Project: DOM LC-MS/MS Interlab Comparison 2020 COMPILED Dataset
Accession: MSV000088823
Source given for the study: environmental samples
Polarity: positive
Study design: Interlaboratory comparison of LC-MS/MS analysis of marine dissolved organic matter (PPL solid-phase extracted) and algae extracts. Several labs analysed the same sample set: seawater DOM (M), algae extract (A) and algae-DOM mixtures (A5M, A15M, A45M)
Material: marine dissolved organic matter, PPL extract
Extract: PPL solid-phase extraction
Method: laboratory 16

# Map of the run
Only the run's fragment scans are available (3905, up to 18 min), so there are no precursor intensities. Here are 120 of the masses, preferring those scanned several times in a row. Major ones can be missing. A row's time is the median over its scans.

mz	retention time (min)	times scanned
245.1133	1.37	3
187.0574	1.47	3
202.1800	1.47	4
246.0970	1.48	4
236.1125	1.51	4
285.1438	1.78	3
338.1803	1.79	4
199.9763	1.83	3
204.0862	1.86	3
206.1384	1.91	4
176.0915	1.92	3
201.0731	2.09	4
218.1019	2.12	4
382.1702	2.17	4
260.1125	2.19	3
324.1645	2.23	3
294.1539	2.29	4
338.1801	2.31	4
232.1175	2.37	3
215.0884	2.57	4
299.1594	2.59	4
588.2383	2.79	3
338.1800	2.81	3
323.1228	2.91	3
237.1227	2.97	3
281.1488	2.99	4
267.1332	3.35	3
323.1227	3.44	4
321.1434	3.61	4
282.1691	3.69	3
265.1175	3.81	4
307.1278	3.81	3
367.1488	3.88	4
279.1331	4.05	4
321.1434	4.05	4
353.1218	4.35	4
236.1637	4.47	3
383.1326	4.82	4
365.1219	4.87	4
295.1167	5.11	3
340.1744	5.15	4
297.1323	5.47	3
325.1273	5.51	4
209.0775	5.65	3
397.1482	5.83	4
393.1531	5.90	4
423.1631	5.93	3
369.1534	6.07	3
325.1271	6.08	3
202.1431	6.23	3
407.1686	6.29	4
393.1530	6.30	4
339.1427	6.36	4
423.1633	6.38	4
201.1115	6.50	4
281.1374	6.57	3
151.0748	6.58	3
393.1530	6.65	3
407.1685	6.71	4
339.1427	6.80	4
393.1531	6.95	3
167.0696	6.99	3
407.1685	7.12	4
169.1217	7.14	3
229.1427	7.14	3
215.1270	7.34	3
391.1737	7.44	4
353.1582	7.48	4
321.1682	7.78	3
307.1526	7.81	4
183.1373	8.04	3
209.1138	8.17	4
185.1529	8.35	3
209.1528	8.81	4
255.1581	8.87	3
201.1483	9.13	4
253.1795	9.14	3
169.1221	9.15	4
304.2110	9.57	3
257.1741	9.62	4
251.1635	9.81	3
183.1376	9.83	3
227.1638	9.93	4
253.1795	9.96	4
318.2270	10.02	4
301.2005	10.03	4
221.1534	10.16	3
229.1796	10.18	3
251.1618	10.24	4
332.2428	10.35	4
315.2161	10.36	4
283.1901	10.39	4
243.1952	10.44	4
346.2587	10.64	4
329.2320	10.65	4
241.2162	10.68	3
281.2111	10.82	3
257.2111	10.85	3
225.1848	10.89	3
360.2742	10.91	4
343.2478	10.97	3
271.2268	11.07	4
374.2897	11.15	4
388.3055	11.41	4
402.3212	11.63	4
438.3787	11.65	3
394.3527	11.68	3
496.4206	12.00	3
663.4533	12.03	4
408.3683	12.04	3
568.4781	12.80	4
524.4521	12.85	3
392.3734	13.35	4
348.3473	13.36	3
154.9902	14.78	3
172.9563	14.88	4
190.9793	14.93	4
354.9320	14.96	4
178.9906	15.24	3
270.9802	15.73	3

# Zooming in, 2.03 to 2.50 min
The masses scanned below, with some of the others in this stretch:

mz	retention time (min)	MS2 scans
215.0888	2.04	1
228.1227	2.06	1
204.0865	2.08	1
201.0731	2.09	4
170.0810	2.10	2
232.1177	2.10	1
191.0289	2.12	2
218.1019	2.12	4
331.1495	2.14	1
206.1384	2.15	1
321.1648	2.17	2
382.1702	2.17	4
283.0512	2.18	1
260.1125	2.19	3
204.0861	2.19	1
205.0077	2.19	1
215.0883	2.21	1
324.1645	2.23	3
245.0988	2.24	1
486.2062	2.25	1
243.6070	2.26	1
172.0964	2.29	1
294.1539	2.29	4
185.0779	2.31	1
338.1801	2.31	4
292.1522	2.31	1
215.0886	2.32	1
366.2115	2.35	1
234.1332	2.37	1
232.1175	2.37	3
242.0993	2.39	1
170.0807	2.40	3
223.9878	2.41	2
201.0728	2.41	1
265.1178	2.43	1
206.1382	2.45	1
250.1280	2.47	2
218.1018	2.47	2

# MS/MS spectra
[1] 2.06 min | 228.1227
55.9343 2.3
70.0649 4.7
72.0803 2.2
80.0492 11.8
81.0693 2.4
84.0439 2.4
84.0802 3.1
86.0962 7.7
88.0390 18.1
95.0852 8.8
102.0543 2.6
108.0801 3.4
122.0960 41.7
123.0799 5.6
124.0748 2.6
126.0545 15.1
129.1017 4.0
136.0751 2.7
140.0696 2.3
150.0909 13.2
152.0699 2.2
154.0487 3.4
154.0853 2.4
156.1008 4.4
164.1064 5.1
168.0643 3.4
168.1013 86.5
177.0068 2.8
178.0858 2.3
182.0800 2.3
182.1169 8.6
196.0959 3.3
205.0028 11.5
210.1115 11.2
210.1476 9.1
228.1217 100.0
Ion formula C11H18NO4+; adduct and structure open. Estimated probability 1.00. Likely class: Carboxylic acids and derivatives.
Fragment ions: 70.0649 C4H8N+ (loss of C7H10O4); 80.0492 C5H6N+ (loss of C6H12O4); 86.0962 C5H12N+ (loss of C6H6O4); 88.0390 C3H6NO2+ (loss of C8H12O2); 95.0852 C7H11+ (loss of C4H7NO4); 122.0960 C8H12N+ (loss of C3H6O4); 123.0799 C8H11O+ (loss of C3H7NO3); 126.0545 C6H8NO2+ (loss of C5H10O2); 150.0909 C9H12NO+ (loss of C2H6O3); 156.1008 C8H14NO2+ (loss of C3H4O2); 164.1064 C10H14NO+ (loss of CH2O2 + H2O); 168.1013 C9H14NO2+ (loss of C2H4O2); 182.1169 C10H16NO2+ (loss of CH2O2); 210.1115 C11H16NO3+ (loss of H2O); 228.1217 precursor

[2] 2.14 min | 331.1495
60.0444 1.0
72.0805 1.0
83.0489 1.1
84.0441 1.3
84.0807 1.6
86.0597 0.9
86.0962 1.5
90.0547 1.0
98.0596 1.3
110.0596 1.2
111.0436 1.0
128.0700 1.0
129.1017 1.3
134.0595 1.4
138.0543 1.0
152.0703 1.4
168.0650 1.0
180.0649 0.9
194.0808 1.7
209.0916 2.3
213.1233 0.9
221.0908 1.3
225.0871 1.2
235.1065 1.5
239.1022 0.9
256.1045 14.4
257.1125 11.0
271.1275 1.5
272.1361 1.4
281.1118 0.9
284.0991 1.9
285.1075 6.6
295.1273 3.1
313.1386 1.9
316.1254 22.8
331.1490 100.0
Likely formula C14H22N2O7 ([M+H]+, ion C14H23N2O7+). Estimated probability 0.95.
Fragment ions: 60.0444 C2H6NO+; 72.0805 C4H10N+; 83.0489 C5H7O+; 84.0441 C4H6NO+; 84.0807 C5H10N+; 86.0962 C5H12N+; 90.0547 C3H8NO2+; 98.0596 C5H8NO+; 110.0596 C6H8NO+; 111.0436 C6H7O2+; 128.0700 C6H10NO2+; 129.1017 C6H13N2O+; 134.0595 C8H8NO+ (loss of C6H15NO6); 138.0543 C7H8NO2+ (loss of C7H15NO5); 152.0703 C8H10NO2+ (loss of C6H13NO5); 168.0650 C8H10NO3+ (loss of C6H13NO4); 194.0808 C10H12NO3+ (loss of C4H11NO4); 209.0916 C10H13N2O3+ (loss of C4H10O4); 221.0908 C11H13N2O3+; 225.0871 C10H13N2O4+ (loss of C4H10O3); 235.1065 C12H15N2O3+; 239.1022 C11H15N2O4+ (loss of C3H8O3); 256.1045 C11H16N2O5+•; 257.1125 C11H17N2O5+ (loss of C3H6O2); 271.1275 C12H19N2O5+ (loss of C2H4O2); 285.1075 C12H17N2O6+ (loss of C2H6O); 295.1273 C14H19N2O5+ (loss of 2 H2O); 313.1386 C14H21N2O6+ (loss of H2O); 316.1254 C13H20N2O7+•; 331.1490 precursor

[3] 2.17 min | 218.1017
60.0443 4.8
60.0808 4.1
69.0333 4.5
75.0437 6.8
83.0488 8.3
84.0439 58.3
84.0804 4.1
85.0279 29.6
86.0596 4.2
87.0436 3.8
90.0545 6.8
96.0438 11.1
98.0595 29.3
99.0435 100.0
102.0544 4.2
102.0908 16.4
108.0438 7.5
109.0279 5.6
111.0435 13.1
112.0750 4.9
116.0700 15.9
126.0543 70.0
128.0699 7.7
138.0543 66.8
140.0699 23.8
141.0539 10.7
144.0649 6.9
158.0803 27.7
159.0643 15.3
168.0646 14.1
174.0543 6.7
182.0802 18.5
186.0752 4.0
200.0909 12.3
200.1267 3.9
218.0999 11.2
Ion formula C9H16NO5+; adduct and structure open. Possibly formed in the source. Estimated probability 1.00.
Fragment ions: 60.0443 C2H6NO+ (loss of C7H10O4); 60.0808 C3H10N+ (loss of C6H6O5); 69.0333 C4H5O+ (loss of C5H11NO4); 75.0437 C3H7O2+ (loss of C6H9NO3); 83.0488 C5H7O+ (loss of C4H9NO4); 84.0439 C4H6NO+ (loss of C5H10O4); 84.0804 C5H10N+ (loss of C4H6O5); 85.0279 C4H5O2+ (loss of C5H11NO3); 86.0596 C4H8NO+ (loss of C5H8O4); 90.0545 C3H8NO2+ (loss of C6H8O3); 96.0438 C5H6NO+ (loss of C4H10O4); 98.0595 C5H8NO+ (loss of C4H8O4); 99.0435 C5H7O2+ (loss of C4H9NO3); 102.0544 C4H8NO2+ (loss of C5H8O3); 102.0908 C5H12NO+ (loss of C4H4O4); 108.0438 C6H6NO+; 109.0279 C6H5O2+; 111.0435 C6H7O2+ (loss of C3H9NO3); 112.0750 C6H10NO+ (loss of C3H6O4); 116.0700 C5H10NO2+ (loss of C4H6O3); 126.0543 C6H8NO2+ (loss of C3H8O3); 128.0699 C6H10NO2+ (loss of C3H6O3); 138.0543 C7H8NO2+; 140.0699 C7H10NO2+ (loss of C2H6O3); 141.0539 C7H9O3+ (loss of C2H7NO2); 144.0649 C6H10NO3+ (loss of C3H6O2); 158.0803 C7H12NO3+ (loss of C2H4O2); 159.0643 C7H11O4+ (loss of C2H5NO); 168.0646 C8H10NO3+; 182.0802 C9H12NO3+ (loss of 2 H2O); 200.0909 C9H14NO4+ (loss of H2O); 218.0999 precursor

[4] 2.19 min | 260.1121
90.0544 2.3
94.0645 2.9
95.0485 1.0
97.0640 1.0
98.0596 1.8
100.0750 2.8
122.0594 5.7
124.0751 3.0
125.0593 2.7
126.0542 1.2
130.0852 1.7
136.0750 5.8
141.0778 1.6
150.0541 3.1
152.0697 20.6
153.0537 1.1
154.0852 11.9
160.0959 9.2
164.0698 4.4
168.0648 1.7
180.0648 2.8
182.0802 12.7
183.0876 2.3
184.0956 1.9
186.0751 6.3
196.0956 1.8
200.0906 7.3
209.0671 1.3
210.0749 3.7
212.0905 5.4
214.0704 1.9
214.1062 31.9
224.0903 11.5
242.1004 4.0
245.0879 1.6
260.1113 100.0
Likely formula C11H17NO6 ([M+H]+, ion C11H18NO6+). Estimated probability 0.97. Likely class: Carboxylic acids and derivatives.
Fragment ions: 90.0544 C3H8NO2+ (loss of C8H10O4); 94.0645 C6H8N+ (loss of C5H10O6); 98.0596 C5H8NO+ (loss of C6H10O5); 100.0750 C5H10NO+ (loss of C6H8O5); 122.0594 C7H8NO+ (loss of C4H10O5); 124.0751 C7H10NO+ (loss of C4H8O5); 125.0593 C7H9O2+ (loss of C4H9NO4); 130.0852 C6H12NO2+ (loss of C5H6O4); 136.0750 C8H10NO+ (loss of C3H8O5); 150.0541 C8H8NO2+; 152.0697 C8H10NO2+ (loss of C3H8O4); 154.0852 C8H12NO2+ (loss of C3H6O4); 160.0959 C7H14NO3+ (loss of C4H4O3); 164.0698 C9H10NO2+; 168.0648 C8H10NO3+ (loss of C3H8O3); 180.0648 C9H10NO3+; 182.0802 C9H12NO3+ (loss of C2H6O3); 184.0956 C9H14NO3+ (loss of C2H4O3); 186.0751 C8H12NO4+ (loss of C3H6O2); 196.0956 C10H14NO3+ (loss of CH2O2 + H2O); 200.0906 C9H14NO4+ (loss of C2H4O2); 210.0749 C10H12NO4+; 212.0905 C10H14NO4+ (loss of CH4O2); 214.0704 C9H12NO5+ (loss of C2H6O); 214.1062 C10H16NO4+ (loss of CH2O2); 224.0903 C11H14NO4+ (loss of 2 H2O); 242.1004 C11H16NO5+ (loss of H2O); 260.1113 precursor

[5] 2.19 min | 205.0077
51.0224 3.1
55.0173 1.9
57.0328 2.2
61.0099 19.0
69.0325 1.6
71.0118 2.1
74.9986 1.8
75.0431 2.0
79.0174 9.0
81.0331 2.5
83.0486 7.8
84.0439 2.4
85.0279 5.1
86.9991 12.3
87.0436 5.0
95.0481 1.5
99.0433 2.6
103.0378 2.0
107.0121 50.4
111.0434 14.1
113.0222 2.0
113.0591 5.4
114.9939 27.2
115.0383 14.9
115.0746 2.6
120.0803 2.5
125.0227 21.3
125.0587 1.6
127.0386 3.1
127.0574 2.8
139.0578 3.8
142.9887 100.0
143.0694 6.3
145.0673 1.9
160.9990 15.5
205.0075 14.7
Likely calcium adduct ion: CaC5H11NO3S+. Estimated probability 0.60.

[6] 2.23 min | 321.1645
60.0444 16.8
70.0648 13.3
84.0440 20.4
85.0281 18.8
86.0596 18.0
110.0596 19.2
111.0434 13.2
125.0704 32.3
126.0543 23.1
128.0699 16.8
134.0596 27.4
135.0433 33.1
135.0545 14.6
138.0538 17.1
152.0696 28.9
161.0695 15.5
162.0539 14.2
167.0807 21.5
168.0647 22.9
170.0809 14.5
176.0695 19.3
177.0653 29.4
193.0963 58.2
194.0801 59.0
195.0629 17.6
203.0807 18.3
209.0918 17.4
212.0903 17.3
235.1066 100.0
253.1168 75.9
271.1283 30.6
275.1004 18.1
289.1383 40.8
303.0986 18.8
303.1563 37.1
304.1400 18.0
Likely formula C13H24N2O7 ([M+H]+, ion C13H25N2O7+). Estimated probability 0.89.
Fragment ions: 60.0444 C2H6NO+; 70.0648 C4H8N+; 84.0440 C4H6NO+; 85.0281 C4H5O2+; 86.0596 C4H8NO+; 110.0596 C6H8NO+; 111.0434 C6H7O2+; 125.0704 C6H9N2O+ (loss of C7H16O6); 126.0543 C6H8NO2+ (loss of C7H17NO5); 128.0699 C6H10NO2+ (loss of C7H15NO5); 134.0596 C8H8NO+; 135.0433 C8H7O2+; 135.0545 C7H7N2O+; 138.0538 C7H8NO2+; 152.0696 C8H10NO2+; 161.0695 C9H9N2O+; 162.0539 C9H8NO2+; 167.0807 C8H11N2O2+; 168.0647 C8H10NO3+; 170.0809 C8H12NO3+ (loss of C5H13NO4); 176.0695 C10H10NO2+; 193.0963 C10H13N2O2+; 194.0801 C10H12NO3+; 203.0807 C11H11N2O2+; 209.0918 C10H13N2O3+; 212.0903 C10H14NO4+; 235.1066 C12H15N2O3+; 253.1168 C12H17N2O4+; 271.1283 C12H19N2O5+; 275.1004 C11H17NO7+•; 289.1383 C12H21N2O6+ (loss of CH4O); 303.1563 C13H23N2O6+ (loss of H2O); 304.1400 C13H22NO7+ (loss of NH3)

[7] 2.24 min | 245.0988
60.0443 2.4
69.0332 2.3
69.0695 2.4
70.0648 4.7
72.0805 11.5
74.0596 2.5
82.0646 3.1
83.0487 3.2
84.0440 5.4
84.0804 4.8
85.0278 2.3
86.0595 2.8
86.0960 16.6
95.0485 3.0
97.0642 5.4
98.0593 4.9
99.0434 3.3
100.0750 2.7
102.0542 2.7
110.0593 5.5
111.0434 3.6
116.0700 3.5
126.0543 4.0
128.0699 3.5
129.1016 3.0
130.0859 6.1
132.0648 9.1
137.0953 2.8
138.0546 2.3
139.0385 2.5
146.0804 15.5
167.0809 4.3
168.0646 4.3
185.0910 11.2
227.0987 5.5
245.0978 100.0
Fragments with one fitting formula: 116.0700 C5H10NO2+, 102.0542 C4H8NO2+, 86.0960 C5H12N+, 86.0595 C4H8NO+, 84.0804 C5H10N+, 84.0440 C4H6NO+, 82.0646 C5H8N+, 74.0596 C3H8NO+, 72.0805 C4H10N+, 70.0648 C4H8N+, 69.0695 C5H9+, 60.0443 C2H6NO+. Often a marker: 86.0960 (leucine or isoleucine immonium), 84.0804 (lysine or pipecolate immonium), 84.0440 (glutamate or glutamine fragment); isomers are possible.

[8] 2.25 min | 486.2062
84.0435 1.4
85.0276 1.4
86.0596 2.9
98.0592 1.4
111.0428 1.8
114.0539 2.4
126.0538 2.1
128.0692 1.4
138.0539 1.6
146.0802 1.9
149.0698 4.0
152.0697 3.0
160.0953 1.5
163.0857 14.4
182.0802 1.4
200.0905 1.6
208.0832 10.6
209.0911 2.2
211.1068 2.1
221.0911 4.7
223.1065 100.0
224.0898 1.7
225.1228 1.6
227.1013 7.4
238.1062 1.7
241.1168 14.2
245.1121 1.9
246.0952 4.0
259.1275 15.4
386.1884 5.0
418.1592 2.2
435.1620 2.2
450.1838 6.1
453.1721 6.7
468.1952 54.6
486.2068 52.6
Best ion formula, uncertain: C21H32N3O10+. Estimated probability 0.59.
Fragment ions: 149.0698 C8H9N2O+; 163.0857 C9H11N2O+; 208.0832 C10H12N2O3+•; 221.0911 C11H13N2O3+; 223.1065 C11H15N2O3+; 227.1013 C10H15N2O4+; 241.1168 C11H17N2O4+; 259.1275 C11H19N2O5+; 450.1838 C21H28N3O8+ (loss of 2 H2O); 468.1952 C21H30N3O9+ (loss of H2O); 486.2068 precursor

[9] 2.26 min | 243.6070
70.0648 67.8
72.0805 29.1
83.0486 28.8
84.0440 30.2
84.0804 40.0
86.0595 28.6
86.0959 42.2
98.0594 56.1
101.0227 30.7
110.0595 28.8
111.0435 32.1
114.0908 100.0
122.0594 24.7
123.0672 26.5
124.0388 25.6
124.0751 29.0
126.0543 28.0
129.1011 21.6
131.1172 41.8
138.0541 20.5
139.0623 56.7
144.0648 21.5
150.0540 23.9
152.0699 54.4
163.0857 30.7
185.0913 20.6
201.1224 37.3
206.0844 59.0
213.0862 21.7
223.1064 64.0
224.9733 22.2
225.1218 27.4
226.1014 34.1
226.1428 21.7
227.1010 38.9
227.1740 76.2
No confident match or formula.

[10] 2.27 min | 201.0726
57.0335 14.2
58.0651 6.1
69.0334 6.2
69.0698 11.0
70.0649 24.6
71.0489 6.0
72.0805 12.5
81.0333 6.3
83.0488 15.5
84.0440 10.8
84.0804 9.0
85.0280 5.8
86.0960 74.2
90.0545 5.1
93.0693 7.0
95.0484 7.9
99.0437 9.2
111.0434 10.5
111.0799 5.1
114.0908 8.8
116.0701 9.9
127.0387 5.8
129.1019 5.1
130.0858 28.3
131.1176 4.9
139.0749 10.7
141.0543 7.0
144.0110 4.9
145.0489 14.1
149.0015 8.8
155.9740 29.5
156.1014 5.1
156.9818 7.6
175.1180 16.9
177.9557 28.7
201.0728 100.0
Fragments with one fitting formula: 90.0545 C3H8NO2+, 84.0440 C4H6NO+, 70.0649 C4H8N+, 69.0698 C5H9+, 57.0335 C3H5O+. Often a marker: 70.0649 (proline immonium); isomers are possible.

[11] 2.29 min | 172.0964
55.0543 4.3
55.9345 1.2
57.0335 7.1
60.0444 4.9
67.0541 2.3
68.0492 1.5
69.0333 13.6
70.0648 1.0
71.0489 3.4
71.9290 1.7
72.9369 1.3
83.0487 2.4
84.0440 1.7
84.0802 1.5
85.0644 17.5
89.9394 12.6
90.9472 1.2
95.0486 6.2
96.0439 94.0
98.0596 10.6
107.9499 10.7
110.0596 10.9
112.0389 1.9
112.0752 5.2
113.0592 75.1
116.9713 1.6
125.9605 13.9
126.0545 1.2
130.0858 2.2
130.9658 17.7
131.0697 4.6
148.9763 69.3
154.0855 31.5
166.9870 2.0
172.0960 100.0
Best ion formula, uncertain: C8H14NO3+. Estimated probability 0.62.
Fragment ions: 55.0543 C4H7+ (loss of C4H7NO3); 57.0335 C3H5O+ (loss of C5H9NO2); 60.0444 C2H6NO+ (loss of C6H8O2); 69.0333 C4H5O+ (loss of C4H9NO2); 85.0644 C5H9O+ (loss of C3H5NO2); 95.0486 C6H7O+ (loss of C2H7NO2); 96.0439 C5H6NO+ (loss of C3H8O2); 98.0596 C5H8NO+ (loss of C3H6O2); 110.0596 C6H8NO+ (loss of C2H6O2); 112.0752 C6H10NO+ (loss of C2H4O2); 113.0592 C6H9O2+ (loss of C2H5NO); 131.0697 C6H11O3+ (loss of C2H3N); 154.0855 C8H12NO2+ (loss of H2O); 172.0960 precursor

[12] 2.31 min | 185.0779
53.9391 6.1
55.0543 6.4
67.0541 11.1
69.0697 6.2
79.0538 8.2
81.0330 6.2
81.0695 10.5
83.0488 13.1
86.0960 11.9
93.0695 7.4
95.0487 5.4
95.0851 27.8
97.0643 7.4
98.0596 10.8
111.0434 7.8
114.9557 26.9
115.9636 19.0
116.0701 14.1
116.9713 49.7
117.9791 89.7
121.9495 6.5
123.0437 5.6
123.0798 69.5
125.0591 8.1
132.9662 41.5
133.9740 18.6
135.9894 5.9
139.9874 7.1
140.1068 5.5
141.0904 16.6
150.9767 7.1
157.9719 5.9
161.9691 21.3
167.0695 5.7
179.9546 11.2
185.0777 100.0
Fragments with one fitting formula: 116.0701 C5H10NO2+, 69.0697 C5H9+, 55.0543 C4H7+.

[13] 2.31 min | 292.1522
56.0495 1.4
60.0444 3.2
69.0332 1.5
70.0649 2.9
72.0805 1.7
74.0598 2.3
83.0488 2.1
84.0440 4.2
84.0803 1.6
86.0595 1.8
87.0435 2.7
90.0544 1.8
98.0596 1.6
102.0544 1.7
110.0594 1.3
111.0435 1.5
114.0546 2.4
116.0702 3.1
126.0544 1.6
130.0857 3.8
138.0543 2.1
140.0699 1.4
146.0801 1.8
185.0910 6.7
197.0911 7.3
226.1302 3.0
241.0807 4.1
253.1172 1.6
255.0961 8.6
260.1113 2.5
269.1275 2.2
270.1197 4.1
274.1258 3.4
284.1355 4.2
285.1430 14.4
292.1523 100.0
Best ion formula, uncertain: C16H22NO4+. A better scan would help confirm this.

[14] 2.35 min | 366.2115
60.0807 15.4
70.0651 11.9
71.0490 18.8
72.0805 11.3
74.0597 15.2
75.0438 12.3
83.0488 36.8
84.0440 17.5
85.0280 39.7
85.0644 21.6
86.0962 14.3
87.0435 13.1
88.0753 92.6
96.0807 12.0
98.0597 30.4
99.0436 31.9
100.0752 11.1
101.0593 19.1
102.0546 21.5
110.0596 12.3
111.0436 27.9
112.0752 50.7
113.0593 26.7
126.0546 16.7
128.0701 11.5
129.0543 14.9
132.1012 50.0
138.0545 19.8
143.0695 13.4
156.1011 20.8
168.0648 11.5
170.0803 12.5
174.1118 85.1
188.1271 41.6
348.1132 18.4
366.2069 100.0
Tentative formulas, best first: C16H32NO8+ 0.70. Under C16H32NO8+: assigned product ions: 188.1271 C9H18NO3+, 174.1118 C8H16NO3+, 170.0803 C8H12NO3+, 168.0648 C8H10NO3+, 156.1011 C8H14NO2+, 143.0695 C7H11O3+, 129.0543 C6H9O3+, 113.0593 C6H9O2+, 111.0436 C6H7O2+, 101.0593 C5H9O2+, 99.0436 C5H7O2+, 87.0435 C4H7O2+, 85.0644 C5H9O+, 85.0280 C4H5O2+, 83.0488 C5H7O+, 75.0438 C3H7O2+, 71.0490 C4H7O+.

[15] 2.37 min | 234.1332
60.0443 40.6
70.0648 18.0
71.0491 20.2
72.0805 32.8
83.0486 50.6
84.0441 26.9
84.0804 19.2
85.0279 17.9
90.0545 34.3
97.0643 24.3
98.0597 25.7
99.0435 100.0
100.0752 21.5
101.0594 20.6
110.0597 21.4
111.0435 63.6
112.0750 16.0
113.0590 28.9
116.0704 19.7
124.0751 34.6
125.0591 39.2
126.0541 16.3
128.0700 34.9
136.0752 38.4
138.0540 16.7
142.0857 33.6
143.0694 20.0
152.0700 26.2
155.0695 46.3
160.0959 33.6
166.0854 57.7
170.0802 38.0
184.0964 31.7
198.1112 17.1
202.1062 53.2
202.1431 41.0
Ion formula C10H20NO5+; adduct and structure open. A better scan would help confirm this. Estimated probability 0.96.
Fragment ions: 60.0443 C2H6NO+ (loss of C8H14O4); 70.0648 C4H8N+ (loss of C6H12O5); 71.0491 C4H7O+ (loss of C6H13NO4); 72.0805 C4H10N+ (loss of C6H10O5); 83.0486 C5H7O+ (loss of C5H13NO4); 84.0441 C4H6NO+ (loss of C6H14O4); 84.0804 C5H10N+ (loss of C5H10O5); 85.0279 C4H5O2+ (loss of C6H15NO3); 90.0545 C3H8NO2+ (loss of C7H12O3); 97.0643 C6H9O+ (loss of C4H11NO4); 98.0597 C5H8NO+ (loss of C5H12O4); 99.0435 C5H7O2+ (loss of C5H13NO3); 100.0752 C5H10NO+ (loss of C5H10O4); 101.0594 C5H9O2+ (loss of C5H11NO3); 110.0597 C6H8NO+; 111.0435 C6H7O2+; 112.0750 C6H10NO+ (loss of C4H10O4); 113.0590 C6H9O2+ (loss of C4H11NO3); 116.0704 C5H10NO2+ (loss of C5H10O3); 124.0751 C7H10NO+; 125.0591 C7H9O2+; 126.0541 C6H8NO2+; 128.0700 C6H10NO2+ (loss of C4H10O3); 136.0752 C8H10NO+; 138.0540 C7H8NO2+; 142.0857 C7H12NO2+ (loss of C3H8O3); 143.0694 C7H11O3+ (loss of C3H9NO2); 152.0700 C8H10NO2+; 155.0695 C8H11O3+; 160.0959 C7H14NO3+ (loss of C3H6O2); 166.0854 C9H12NO2+; 170.0802 C8H12NO3+; 184.0964 C9H14NO3+; 198.1112 C10H16NO3+ (loss of 2 H2O); 202.1062 C9H16NO4+ (loss of CH4O)

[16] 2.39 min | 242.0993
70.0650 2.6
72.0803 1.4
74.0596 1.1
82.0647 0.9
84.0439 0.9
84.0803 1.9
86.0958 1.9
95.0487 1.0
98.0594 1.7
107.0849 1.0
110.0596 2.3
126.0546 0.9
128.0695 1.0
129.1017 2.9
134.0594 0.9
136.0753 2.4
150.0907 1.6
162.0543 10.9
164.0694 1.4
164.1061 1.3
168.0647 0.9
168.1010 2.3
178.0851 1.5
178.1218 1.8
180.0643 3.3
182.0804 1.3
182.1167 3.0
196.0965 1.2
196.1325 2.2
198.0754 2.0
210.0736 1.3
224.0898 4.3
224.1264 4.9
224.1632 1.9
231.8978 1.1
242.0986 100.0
Best ion formula, uncertain: C9H17NNaO5+.

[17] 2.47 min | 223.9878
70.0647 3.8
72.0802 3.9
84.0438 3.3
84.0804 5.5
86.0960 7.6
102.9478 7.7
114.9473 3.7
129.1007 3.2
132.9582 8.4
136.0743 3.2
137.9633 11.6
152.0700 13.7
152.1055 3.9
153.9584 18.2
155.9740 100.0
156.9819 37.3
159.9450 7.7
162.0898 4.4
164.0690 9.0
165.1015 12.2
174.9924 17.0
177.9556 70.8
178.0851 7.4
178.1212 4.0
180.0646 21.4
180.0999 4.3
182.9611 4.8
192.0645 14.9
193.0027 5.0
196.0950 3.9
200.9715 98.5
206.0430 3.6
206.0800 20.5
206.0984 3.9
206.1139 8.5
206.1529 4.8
Likely inorganic or metal-containing ion. Estimated probability 0.80.

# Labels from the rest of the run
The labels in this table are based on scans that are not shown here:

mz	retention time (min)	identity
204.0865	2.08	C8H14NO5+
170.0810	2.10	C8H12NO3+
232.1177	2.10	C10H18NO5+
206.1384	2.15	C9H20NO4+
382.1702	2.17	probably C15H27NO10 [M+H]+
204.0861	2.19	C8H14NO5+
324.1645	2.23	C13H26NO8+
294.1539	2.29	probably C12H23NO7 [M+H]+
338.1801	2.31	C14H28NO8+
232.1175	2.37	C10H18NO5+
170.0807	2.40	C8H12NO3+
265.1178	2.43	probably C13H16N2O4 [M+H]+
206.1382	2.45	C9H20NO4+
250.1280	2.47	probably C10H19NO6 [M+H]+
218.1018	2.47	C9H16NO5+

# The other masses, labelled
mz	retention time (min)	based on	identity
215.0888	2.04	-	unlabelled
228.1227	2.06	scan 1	C11H18NO4+
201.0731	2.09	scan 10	unlabelled
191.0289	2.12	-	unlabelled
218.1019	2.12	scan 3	C9H16NO5+
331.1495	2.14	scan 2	probably C14H22N2O7 [M+H]+
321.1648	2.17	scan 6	probably C13H24N2O7 [M+H]+
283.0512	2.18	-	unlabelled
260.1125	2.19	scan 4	probably C11H17NO6 [M+H]+
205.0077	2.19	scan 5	probably a calcium adduct ion
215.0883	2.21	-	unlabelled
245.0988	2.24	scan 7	unlabelled
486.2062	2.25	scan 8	tentatively C21H32N3O10+
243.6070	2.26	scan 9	unlabelled
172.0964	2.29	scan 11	tentatively C8H14NO3+
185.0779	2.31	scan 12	unlabelled
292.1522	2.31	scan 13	tentatively C16H22NO4+
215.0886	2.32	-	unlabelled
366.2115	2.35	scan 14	unlabelled
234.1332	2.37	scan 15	probably C10H20NO5+
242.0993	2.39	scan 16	tentatively C9H17NNaO5+
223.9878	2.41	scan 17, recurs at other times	probably an inorganic or metal-containing ion (perhaps background, or a peak's tail)
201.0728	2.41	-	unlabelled